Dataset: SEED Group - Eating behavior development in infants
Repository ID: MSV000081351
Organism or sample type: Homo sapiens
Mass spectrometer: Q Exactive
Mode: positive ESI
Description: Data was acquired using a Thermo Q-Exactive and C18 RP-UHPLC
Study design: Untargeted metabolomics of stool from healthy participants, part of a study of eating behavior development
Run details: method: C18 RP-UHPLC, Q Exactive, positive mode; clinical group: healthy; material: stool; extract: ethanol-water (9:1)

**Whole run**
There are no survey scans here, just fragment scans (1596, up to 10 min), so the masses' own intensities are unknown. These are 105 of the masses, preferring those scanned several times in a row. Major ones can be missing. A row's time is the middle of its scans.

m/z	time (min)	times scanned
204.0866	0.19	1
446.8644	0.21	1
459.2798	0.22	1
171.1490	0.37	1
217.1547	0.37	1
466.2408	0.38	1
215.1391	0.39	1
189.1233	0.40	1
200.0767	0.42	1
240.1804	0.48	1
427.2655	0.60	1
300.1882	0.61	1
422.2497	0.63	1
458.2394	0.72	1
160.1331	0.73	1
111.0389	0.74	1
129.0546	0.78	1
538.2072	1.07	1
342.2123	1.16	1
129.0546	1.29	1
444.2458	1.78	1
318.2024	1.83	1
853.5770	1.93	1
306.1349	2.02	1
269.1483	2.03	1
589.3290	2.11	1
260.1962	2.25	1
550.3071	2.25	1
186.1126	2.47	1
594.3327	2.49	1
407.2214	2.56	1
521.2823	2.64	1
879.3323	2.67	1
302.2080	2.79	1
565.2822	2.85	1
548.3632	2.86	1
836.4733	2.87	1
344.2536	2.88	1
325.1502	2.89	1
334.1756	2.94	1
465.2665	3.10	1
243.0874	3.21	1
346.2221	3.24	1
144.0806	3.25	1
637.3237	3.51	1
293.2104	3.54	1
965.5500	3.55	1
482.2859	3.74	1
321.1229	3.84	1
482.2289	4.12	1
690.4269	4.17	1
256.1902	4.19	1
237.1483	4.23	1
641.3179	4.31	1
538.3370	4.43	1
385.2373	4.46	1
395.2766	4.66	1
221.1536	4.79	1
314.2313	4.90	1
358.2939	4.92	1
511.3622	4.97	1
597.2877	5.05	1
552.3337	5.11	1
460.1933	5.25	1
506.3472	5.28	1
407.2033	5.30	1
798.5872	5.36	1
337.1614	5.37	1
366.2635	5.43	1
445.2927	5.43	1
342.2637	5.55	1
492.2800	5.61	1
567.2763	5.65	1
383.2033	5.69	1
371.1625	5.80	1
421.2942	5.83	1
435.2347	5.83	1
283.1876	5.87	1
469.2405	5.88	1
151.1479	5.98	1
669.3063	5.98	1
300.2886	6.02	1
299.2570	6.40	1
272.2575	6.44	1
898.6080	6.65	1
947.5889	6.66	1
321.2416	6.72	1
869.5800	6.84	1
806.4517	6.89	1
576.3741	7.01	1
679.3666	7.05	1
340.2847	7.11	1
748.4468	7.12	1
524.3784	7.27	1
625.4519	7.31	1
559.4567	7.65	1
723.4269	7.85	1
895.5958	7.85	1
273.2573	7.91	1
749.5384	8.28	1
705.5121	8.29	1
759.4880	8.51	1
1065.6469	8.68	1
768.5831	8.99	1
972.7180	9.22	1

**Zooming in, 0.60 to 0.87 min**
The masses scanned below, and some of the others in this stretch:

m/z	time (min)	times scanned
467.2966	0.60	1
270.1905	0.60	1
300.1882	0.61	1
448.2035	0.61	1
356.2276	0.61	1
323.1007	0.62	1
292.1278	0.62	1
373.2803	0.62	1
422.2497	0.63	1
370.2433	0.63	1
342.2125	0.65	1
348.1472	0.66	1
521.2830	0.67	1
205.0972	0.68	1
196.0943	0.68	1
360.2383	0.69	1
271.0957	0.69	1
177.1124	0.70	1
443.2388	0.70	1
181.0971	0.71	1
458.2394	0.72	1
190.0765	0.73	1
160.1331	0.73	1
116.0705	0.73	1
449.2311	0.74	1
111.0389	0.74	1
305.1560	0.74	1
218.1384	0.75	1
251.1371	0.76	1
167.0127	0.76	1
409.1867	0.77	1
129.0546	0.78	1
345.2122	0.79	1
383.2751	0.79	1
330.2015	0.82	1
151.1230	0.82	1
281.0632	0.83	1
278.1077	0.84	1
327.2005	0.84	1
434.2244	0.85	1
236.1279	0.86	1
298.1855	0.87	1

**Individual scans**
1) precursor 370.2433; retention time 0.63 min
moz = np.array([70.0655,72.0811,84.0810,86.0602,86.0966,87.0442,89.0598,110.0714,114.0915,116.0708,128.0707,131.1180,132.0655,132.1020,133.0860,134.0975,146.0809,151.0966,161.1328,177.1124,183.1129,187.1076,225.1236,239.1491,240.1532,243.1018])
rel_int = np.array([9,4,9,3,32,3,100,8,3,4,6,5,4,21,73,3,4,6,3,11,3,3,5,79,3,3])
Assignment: Tentative formulas, best first: C16H36NO8+ 0.58. If C16H36NO8+: peaks explained: 239.1491 C10H23O6+, 177.1124 C8H17O4+, 151.0966 C6H15O4+, 89.0598 C4H9O2+.

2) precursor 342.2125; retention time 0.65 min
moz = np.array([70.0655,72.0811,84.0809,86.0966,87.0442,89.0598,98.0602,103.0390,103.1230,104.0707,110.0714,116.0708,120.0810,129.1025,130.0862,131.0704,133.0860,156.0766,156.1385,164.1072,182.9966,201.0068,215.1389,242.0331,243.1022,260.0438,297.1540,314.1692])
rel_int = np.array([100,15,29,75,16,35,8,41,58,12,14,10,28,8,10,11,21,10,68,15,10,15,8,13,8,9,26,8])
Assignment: Tentative composition C14H32NO8+.
Peaks:
  87.0442 C4H7O2+
  89.0598 C4H9O2+
  103.0390 C4H7O3+
  131.0704 C6H11O3+
  156.1385 C9H18NO+
  164.1072 C10H14NO+
  297.1540 C12H25O8+ loss of C2H7N

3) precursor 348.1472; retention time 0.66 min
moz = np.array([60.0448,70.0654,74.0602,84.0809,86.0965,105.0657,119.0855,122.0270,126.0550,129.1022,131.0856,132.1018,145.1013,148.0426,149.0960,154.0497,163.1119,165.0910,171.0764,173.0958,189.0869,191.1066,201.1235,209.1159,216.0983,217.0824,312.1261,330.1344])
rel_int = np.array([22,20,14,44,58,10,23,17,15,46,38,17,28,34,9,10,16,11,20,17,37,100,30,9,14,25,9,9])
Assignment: Small ions: 163.1119 C11H15O+, 145.1013 C11H13+, 131.0856 C10H11+, 129.1022 C6H13N2O+, 126.0550 C6H8NO2+, 119.0855 C9H11+, 105.0657 C3H9N2O2+, 86.0965 C5H12N+, 84.0809 C5H10N+, 74.0602 C3H8NO+, 70.0654 C4H8N+, 60.0448 C2H6NO+. Often a marker: 86.0965 (leucine or isoleucine immonium), 84.0809 (lysine or pipecolate immonium), 70.0654 (proline immonium); isomers are possible.

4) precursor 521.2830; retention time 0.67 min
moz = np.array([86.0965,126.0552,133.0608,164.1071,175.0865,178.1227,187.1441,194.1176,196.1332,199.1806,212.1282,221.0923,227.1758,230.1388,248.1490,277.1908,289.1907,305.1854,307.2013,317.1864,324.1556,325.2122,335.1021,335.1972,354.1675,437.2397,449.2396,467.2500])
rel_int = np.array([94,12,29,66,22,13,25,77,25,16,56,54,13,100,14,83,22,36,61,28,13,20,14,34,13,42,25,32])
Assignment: C22H41N4O10+; most likely C22H40N4O10 as [M+H]+. No structure assigned. Class: Carboxylic acids and derivatives.
Peaks:
  86.0965 C5H12N+
  126.0552 C6H8NO2+
  133.0608 C4H9N2O3+
  164.1071 C10H14NO+
  175.0865 C10H11N2O+
  178.1227 C11H16NO+
  187.1441 C9H19N2O2+
  194.1176 C11H16NO2+
  196.1332 C11H18NO2+
  199.1806 C11H23N2O+
  212.1282 C11H18NO3+
  221.0923 C11H13N2O3+
  227.1758 C12H23N2O2+
  230.1388 C11H20NO4+
  248.1490 C11H22NO5+
  277.1908 C16H25N2O2+
  307.2013 C17H27N2O3+
  324.1556 C17H24O6+•
  325.2122 C17H29N2O4+
  354.1675 C18H26O7+•
  467.2500 C22H35N4O7+ loss of 3 H2O

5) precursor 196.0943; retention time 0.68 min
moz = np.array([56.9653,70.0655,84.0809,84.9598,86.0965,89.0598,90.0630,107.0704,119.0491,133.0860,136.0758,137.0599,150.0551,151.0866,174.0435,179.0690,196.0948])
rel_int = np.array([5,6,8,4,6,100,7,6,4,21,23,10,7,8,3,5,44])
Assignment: C8H15NNaO3+; most likely C8H15NO3 as [M+Na]+. No structure assigned. This ion alone may not settle the call.
Peaks:
  70.0655 C4H8N+
  84.0809 C5H10N+
  86.0965 C5H12N+
  89.0598 C4H9O2+
  107.0704 C4H11O3+ loss of C4H4NNa
  119.0491 C8H7O+
  136.0758 C8H10NO+
  137.0599 C8H9O2+
  196.0948 precursor

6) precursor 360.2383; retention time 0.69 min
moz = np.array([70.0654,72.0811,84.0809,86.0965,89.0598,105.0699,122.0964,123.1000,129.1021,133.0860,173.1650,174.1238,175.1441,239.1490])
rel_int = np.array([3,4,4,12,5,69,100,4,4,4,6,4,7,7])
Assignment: Tentative composition C18H34NO6+.
Peaks:
  89.0598 C4H9O2+
  105.0699 C8H9+
  239.1490 C10H23O6+

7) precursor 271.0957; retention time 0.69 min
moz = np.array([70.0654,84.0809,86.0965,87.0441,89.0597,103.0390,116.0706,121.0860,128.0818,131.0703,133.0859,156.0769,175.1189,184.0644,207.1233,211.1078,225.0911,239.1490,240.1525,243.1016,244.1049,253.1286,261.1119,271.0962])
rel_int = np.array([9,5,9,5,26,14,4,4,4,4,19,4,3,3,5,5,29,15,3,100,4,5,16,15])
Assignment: Neutral losses: CO to 243.1016, CH2O2 to 225.0911. Tentative formulas, best first: C16H15O4+ 0.88. If right, neutral C16H14O4, [M+H]+. If C16H15O4+: assigned product ions: 243.1016 C15H15O3+, 225.0911 C15H13O2+, 103.0390 C4H7O3+, 87.0441 C4H7O2+.

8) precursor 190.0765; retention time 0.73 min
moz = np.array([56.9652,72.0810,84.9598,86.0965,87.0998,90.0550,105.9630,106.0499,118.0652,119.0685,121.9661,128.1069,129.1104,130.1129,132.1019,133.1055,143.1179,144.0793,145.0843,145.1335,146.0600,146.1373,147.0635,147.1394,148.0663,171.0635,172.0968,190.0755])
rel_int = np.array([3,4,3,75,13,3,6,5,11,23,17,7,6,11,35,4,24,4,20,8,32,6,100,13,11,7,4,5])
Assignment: Not annotated.

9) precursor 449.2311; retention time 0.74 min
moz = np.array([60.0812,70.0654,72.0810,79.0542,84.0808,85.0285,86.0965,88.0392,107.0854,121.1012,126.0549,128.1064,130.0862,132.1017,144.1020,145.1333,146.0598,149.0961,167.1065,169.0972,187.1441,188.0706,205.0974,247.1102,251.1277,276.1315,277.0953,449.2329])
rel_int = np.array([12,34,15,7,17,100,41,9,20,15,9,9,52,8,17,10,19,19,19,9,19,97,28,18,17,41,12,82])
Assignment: Small ions: 169.0972 C8H13N2O2+, 149.0961 C10H13O+, 144.1020 C7H14NO2+, 107.0854 C8H11+, 88.0392 C3H6NO2+, 86.0965 C5H12N+, 85.0285 C4H5O2+, 84.0808 C5H10N+, 79.0542 C6H7+, 72.0810 C4H10N+, 70.0654 C4H8N+, 60.0812 C3H10N+. Often a marker: 86.0965 (leucine or isoleucine immonium), 85.0285 (the acylcarnitine marker), 84.0808 (lysine or pipecolate immonium); isomers are possible. Tentative formulas, best first: C20H37N2O7S+ 0.15.

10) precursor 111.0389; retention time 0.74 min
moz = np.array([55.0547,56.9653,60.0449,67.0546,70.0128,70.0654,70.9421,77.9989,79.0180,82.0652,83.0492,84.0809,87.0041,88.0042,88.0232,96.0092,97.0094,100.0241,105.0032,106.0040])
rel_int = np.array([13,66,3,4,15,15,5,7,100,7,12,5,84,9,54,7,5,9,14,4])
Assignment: No annotation.

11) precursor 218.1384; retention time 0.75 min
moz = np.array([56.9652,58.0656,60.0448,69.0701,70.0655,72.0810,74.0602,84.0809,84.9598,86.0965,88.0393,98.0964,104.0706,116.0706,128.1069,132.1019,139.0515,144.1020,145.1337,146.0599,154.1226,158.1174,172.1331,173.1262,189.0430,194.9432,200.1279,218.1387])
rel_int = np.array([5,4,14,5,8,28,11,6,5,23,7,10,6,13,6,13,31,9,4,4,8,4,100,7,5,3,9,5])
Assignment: The ion is C10H20NO4+. Class: Carboxylic acids and derivatives.
Peaks:
  58.0656 C3H8N+
  60.0448 C2H6NO+
  69.0701 C5H9+
  70.0655 C4H8N+
  72.0810 C4H10N+
  74.0602 C3H8NO+
  84.0809 C5H10N+
  86.0965 C5H12N+
  88.0393 C3H6NO2+
  98.0964 C6H12N+
  104.0706 C4H10NO2+
  116.0706 C5H10NO2+
  128.1069 C7H14NO+ loss of C3H6O3
  132.1019 C6H14NO2+ loss of C4H6O2
  144.1020 C7H14NO2+ loss of C3H6O2
  154.1226 C9H16NO+ loss of CH2O2 + H2O
  172.1331 C9H18NO2+ loss of CH2O2
  200.1279 C10H18NO3+ loss of H2O
  218.1387 precursor

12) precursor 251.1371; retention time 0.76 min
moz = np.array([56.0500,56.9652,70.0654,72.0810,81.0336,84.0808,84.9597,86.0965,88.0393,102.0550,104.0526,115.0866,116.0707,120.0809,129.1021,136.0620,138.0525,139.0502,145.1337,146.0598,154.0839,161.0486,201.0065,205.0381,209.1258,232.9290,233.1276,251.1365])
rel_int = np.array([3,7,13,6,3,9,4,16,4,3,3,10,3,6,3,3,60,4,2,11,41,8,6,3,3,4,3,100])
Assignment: C11H20N2NaO3+; most likely C11H20N2O3 as [M+Na]+. No structure assigned. Class: Carboxylic acids and derivatives.
Peaks:
  56.0500 C3H6N+
  70.0654 C4H8N+
  72.0810 C4H10N+
  81.0336 C5H5O+
  84.0808 C5H10N+
  86.0965 C5H12N+
  88.0393 C3H6NO2+
  102.0550 C4H8NO2+
  115.0866 C5H11N2O+
  116.0707 C5H10NO2+
  120.0809 C8H10N+
  129.1021 C6H13N2O+
  138.0525 C5H9NNaO2+
  139.0502 C6H7N2O2+
  145.1337 C7H17N2O+
  146.0598 C9H8NO+
  154.0839 C6H13NNaO2+ loss of C5H7NO
  209.1258 C9H18N2NaO2+ loss of C2H2O
  251.1365 precursor

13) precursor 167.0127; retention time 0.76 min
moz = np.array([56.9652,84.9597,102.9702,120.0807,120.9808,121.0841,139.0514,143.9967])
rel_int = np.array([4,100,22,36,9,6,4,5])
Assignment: Reads as calcium adduct ion (CaC5H7N2O2+).

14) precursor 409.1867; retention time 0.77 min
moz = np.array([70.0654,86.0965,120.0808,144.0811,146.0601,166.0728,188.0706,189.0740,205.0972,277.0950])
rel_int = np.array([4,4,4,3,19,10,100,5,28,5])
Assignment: The ion is C22H25N4O4+. Class: Indoles and derivatives.
Peaks:
  70.0654 C4H8N+
  120.0808 C8H10N+
  146.0601 C9H8NO+
  166.0728 C8H10N2O2+•
  188.0706 C11H10NO2+
  205.0972 C11H13N2O2+

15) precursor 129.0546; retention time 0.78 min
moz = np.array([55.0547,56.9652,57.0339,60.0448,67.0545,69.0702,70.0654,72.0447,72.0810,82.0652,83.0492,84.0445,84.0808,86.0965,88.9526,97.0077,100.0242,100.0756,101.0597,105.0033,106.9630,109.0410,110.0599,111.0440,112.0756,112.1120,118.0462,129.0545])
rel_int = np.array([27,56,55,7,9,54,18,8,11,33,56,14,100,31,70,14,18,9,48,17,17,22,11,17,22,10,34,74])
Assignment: Neutral losses: H2O to 111.0440, CO to 101.0597, CH2O2 to 83.0492, C2H2O3 to 55.0547. Small ions: 101.0597 C5H9O2+, 84.0445 C4H6NO+, 83.0492 C5H7O+, 72.0447 C3H6NO+, 69.0702 C5H9+, 67.0545 C5H7+, 60.0448 C2H6NO+, 57.0339 C3H5O+, 55.0547 C4H7+.

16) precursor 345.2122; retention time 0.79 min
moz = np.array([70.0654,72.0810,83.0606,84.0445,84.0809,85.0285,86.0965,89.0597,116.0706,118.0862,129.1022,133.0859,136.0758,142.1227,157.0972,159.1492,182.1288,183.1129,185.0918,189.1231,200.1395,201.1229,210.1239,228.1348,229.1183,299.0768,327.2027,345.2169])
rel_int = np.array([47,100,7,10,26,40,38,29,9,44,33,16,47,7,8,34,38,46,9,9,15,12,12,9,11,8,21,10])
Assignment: C15H29N4O5+; most likely C15H28N4O5 as [M+H]+. No structure assigned.
Structure candidates for C15H28N4O5 [M+H]+, most likely first:
  Gln-Val-Val, CC(C)C(NC(=O)C(NC(=O)C(N)CCC(N)=O)C(C)C)C(=O)O (0.10)
  other (0.90)
Peaks:
  70.0654 C4H8N+
  72.0810 C4H10N+
  83.0606 C4H7N2+
  84.0445 C4H6NO+
  84.0809 C5H10N+
  85.0285 C4H5O2+
  86.0965 C5H12N+
  89.0597 C4H9O2+
  116.0706 C5H10NO2+
  118.0862 C5H12NO2+
  129.1022 C6H13N2O+
  136.0758 C8H10NO+
  142.1227 C8H16NO+
  157.0972 C7H13N2O2+
  159.1492 C8H19N2O+
  182.1288 C9H16N3O+
  183.1129 C9H15N2O2+
  185.0918 C8H13N2O3+
  189.1231 C8H17N2O3+
  200.1395 C9H18N3O2+
  201.1229 C9H17N2O3+
  210.1239 C10H16N3O2+
  228.1348 C10H18N3O3+
  229.1183 C10H17N2O4+
  327.2027 C15H27N4O4+ loss of H2O
  345.2169 precursor

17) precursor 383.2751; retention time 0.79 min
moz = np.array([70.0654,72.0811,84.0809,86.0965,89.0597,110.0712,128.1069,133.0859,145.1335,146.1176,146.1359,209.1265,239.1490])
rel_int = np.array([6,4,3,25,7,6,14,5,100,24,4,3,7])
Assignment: Small ions: 146.1176 C7H16NO2+, 145.1335 C7H17N2O+, 110.0712 C5H8N3+, 89.0597 C4H9O2+, 86.0965 C5H12N+, 70.0654 C4H8N+. Often a marker: 86.0965 (leucine or isoleucine immonium); isomers are possible. Tentative formulas, best first: C17H39N2O7+ 0.09.

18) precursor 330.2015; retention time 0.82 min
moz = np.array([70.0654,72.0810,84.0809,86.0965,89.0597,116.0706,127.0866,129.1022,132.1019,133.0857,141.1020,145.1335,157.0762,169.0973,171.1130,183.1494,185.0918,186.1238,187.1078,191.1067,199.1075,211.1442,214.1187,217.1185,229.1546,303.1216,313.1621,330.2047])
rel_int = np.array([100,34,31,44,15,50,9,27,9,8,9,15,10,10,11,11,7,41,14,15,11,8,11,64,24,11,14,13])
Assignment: [M+H]+ of C15H27N3O5; a weak lead is Thr-Pro-Ile, CCC(C)C(NC(=O)C1CCCN1C(=O)C(N)C(C)O)C(=O)O or something close to it.
Peaks:
  70.0654 C4H8N+
  72.0810 C4H10N+
  84.0809 C5H10N+
  86.0965 C5H12N+
  89.0597 C4H9O2+
  116.0706 C5H10NO2+
  127.0866 C6H11N2O+
  129.1022 C6H13N2O+
  132.1019 C6H14NO2+
  141.1020 C7H13N2O+
  145.1335 C7H17N2O+
  157.0762 C10H9N2+
  169.0973 C8H13N2O2+
  171.1130 C8H15N2O2+
  183.1494 C10H19N2O+
  185.0918 C8H13N2O3+
  186.1238 C8H16N3O2+
  187.1078 C8H15N2O3+
  191.1067 C12H15O2+
  199.1075 C9H15N2O3+
  211.1442 C11H19N2O2+
  214.1187 C9H16N3O3+
  217.1185 C9H17N2O4+
  229.1546 C11H21N2O3+
  330.2047 precursor

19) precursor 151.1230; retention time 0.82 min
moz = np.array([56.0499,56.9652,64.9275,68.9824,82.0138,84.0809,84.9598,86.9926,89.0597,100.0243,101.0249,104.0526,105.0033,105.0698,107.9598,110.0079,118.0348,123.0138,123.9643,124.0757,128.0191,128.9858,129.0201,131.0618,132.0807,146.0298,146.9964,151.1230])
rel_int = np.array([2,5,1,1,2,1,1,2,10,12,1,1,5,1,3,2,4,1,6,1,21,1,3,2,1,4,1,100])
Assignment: Tentative composition C9H15N2+. This spectrum alone may not be enough to confirm it.

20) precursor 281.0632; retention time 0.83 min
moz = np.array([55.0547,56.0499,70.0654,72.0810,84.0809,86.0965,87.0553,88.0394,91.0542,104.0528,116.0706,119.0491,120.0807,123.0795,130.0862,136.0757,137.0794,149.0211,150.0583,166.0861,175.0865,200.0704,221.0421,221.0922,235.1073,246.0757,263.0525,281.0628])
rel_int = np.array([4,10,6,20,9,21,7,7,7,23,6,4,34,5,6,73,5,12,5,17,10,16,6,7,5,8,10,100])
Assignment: Neutral losses: H2O to 263.0525, C5H8O4 to 149.0211. Small ions: 116.0706 C5H10NO2+, 91.0542 C7H7+, 88.0394 C3H6NO2+, 87.0553 C3H7N2O+, 72.0810 C4H10N+, 70.0654 C4H8N+, 56.0499 C3H6N+, 55.0547 C4H7+.

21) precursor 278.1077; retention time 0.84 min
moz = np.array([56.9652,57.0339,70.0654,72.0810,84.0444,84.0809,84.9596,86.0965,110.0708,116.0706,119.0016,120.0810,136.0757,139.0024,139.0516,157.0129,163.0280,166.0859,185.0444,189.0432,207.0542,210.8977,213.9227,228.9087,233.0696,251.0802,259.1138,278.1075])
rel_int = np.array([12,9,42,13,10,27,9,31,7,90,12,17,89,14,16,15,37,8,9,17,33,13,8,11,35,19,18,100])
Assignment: Small ions: 120.0810 C8H10N+, 110.0708 C5H8N3+, 84.0809 C5H10N+, 72.0810 C4H10N+, 70.0654 C4H8N+, 57.0339 C3H5O+. Often a marker: 120.0810 (phenylalanine immonium), 84.0809 (lysine or pipecolate immonium), 70.0654 (proline immonium); isomers are possible.

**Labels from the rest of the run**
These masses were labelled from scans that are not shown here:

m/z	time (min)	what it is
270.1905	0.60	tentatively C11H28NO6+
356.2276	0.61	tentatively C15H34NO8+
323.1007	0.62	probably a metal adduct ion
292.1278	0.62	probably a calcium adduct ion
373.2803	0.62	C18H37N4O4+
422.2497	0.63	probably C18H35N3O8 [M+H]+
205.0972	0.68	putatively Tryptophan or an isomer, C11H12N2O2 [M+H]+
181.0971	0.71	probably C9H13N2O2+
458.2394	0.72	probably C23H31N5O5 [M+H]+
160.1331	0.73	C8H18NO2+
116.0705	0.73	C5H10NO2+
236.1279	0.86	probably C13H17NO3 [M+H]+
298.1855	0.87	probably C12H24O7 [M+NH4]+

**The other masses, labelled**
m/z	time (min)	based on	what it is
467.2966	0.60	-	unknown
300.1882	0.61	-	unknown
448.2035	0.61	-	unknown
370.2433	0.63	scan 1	unknown
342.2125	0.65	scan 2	tentatively C14H32NO8+
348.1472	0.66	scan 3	unknown
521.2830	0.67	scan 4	probably C22H40N4O10 [M+H]+
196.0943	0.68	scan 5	probably C8H15NO3 [M+Na]+
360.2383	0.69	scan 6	tentatively C18H34NO6+
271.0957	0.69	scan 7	unknown
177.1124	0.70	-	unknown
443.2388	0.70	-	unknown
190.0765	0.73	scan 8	unknown
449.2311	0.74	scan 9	unknown
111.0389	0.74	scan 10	unknown
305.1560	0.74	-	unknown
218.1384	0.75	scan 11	C10H20NO4+
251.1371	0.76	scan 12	probably C11H20N2O3 [M+Na]+
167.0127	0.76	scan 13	probably a calcium adduct ion
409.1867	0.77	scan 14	C22H25N4O4+
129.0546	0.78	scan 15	unknown
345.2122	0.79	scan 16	probably C15H28N4O5 [M+H]+
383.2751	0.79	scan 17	unknown
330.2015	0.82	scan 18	tentatively Thr-Pro-Ile or an isomer, C15H27N3O5 [M+H]+
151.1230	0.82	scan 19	tentatively C9H15N2+
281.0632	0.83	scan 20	unknown
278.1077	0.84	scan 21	unknown
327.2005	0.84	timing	probably [M+H-H2O]+ of the molecule that gives 345.2122 (C15H28N4O5)
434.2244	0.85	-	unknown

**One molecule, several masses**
- At 0.79 min, 2 masses probably come from one molecule, C15H28N4O5: 345.2122 [M+H]+ and 327.2005 [M+H-H2O]+.